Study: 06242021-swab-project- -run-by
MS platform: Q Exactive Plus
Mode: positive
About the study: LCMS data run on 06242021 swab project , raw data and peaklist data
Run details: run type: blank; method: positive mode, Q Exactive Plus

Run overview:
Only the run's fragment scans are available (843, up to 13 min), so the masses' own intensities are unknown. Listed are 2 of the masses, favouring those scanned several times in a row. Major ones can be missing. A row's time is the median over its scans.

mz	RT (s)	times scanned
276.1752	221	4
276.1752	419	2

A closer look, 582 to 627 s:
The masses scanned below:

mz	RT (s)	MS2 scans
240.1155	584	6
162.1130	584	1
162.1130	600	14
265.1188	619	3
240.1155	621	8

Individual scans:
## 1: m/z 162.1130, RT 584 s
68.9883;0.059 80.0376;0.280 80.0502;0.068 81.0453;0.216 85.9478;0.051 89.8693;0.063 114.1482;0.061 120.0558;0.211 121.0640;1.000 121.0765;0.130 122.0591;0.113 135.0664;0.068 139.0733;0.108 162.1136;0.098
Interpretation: Tentative composition C7H16NO3+. This spectrum alone may not be enough to confirm it. Some main peaks are unassigned, so the spectrum may be mixed.

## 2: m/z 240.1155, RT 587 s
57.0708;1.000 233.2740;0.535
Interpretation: Tentative composition C13H19ClNO+. This scan alone may not settle the call.
Assigned peaks:
- m/z 57.0708 C4H9+

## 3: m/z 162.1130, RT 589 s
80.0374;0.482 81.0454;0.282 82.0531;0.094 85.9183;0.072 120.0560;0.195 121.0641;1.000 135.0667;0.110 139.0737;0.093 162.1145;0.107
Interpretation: No confident formula. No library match.

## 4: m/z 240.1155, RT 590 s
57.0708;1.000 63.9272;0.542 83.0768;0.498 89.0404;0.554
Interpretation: Tentative composition C13H19ClNO+. This scan alone may not settle the call.

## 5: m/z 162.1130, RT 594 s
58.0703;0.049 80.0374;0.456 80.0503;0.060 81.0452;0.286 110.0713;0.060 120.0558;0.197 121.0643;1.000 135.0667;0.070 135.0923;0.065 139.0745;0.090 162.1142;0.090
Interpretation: No confident formula. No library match.

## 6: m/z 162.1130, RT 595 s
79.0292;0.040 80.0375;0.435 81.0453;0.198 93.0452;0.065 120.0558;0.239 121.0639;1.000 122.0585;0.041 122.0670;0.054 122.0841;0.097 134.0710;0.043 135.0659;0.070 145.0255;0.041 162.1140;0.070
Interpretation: Tentative composition C7H16NO3+. This spectrum alone may not be enough to confirm it. Some main peaks are unassigned, so the spectrum may be mixed.

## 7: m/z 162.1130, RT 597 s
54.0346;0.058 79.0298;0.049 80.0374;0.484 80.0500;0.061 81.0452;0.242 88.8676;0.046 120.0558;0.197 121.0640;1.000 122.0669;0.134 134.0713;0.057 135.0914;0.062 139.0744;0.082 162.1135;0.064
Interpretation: By mass alone: 135.0914 C8H11N2+. No confident formula. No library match.

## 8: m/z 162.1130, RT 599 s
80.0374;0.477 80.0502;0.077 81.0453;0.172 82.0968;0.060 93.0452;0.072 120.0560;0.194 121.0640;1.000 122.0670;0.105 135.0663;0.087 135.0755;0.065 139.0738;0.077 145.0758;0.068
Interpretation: No confident formula. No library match.

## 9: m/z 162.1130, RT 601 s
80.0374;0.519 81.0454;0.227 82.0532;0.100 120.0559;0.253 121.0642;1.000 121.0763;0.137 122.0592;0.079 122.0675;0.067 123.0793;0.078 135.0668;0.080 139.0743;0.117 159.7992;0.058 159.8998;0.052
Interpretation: Tentative composition C7H16NO3+. This spectrum alone may not be enough to confirm it. Some main peaks are unassigned, so the spectrum may be mixed.

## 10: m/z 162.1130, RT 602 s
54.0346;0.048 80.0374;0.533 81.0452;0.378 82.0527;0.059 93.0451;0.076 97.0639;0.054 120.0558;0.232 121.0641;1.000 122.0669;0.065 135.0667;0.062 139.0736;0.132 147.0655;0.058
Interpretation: No confident formula. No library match.

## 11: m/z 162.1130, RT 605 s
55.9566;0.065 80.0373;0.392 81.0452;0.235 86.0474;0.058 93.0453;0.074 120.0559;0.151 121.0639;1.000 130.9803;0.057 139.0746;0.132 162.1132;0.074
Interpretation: No confident formula. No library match.

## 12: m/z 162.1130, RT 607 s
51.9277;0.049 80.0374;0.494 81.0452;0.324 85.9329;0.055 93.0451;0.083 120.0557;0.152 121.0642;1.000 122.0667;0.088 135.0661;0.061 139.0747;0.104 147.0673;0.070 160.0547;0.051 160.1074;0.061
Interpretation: No confident formula. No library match.

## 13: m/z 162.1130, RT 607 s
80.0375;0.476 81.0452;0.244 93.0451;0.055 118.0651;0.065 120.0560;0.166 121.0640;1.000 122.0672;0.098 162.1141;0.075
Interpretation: No confident formula. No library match.

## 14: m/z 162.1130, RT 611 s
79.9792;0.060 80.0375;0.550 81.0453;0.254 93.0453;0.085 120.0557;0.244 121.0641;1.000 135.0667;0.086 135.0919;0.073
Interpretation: No confident formula. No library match.

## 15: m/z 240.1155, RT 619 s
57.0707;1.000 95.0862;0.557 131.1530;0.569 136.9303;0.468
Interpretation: Tentative composition C13H19ClNO+. This scan alone may not settle the call.
Assigned peaks:
- m/z 57.0707 C4H9+
- m/z 95.0862 C7H11+

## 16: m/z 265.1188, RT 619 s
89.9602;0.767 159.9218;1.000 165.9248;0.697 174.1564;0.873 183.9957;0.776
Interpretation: Tentative composition C13H17N2O4+. This scan alone may not settle the call.

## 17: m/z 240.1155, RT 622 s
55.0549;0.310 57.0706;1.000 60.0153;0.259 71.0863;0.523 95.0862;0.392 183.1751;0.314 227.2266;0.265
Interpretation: Tentative composition C13H19ClNO+. This scan alone may not settle the call.
Assigned peaks:
- m/z 55.0549 C4H7+
- m/z 57.0706 C4H9+
- m/z 71.0863 C5H11+
- m/z 95.0862 C7H11+

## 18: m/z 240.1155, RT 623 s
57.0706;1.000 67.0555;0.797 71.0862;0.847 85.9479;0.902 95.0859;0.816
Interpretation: Tentative composition C13H19ClNO+.
Assigned peaks:
- m/z 57.0706 C4H9+
- m/z 71.0862 C5H11+
- m/z 95.0859 C7H11+

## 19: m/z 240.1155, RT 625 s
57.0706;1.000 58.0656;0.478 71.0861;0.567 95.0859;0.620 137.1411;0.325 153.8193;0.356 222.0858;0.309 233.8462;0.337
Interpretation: Tentative composition C13H19ClNO+.
Assigned peaks:
- m/z 57.0706 C4H9+
- m/z 58.0656 C3H8N+
- m/z 71.0861 C5H11+
- m/z 95.0859 C7H11+

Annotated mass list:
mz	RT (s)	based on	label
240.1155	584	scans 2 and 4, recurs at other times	tentatively C13H19ClNO+ (perhaps background, or a peak's tail)
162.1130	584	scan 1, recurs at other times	tentatively C7H16NO3+ (the spectrum may be mixed) (perhaps background, or a peak's tail)
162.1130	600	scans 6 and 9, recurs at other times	tentatively C7H16NO3+ (the spectrum may be mixed) (perhaps background, or a peak's tail)
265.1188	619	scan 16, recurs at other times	tentatively C13H17N2O4+ (perhaps background, or a peak's tail)
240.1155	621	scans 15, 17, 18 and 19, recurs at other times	tentatively C13H19ClNO+ (perhaps background, or a peak's tail)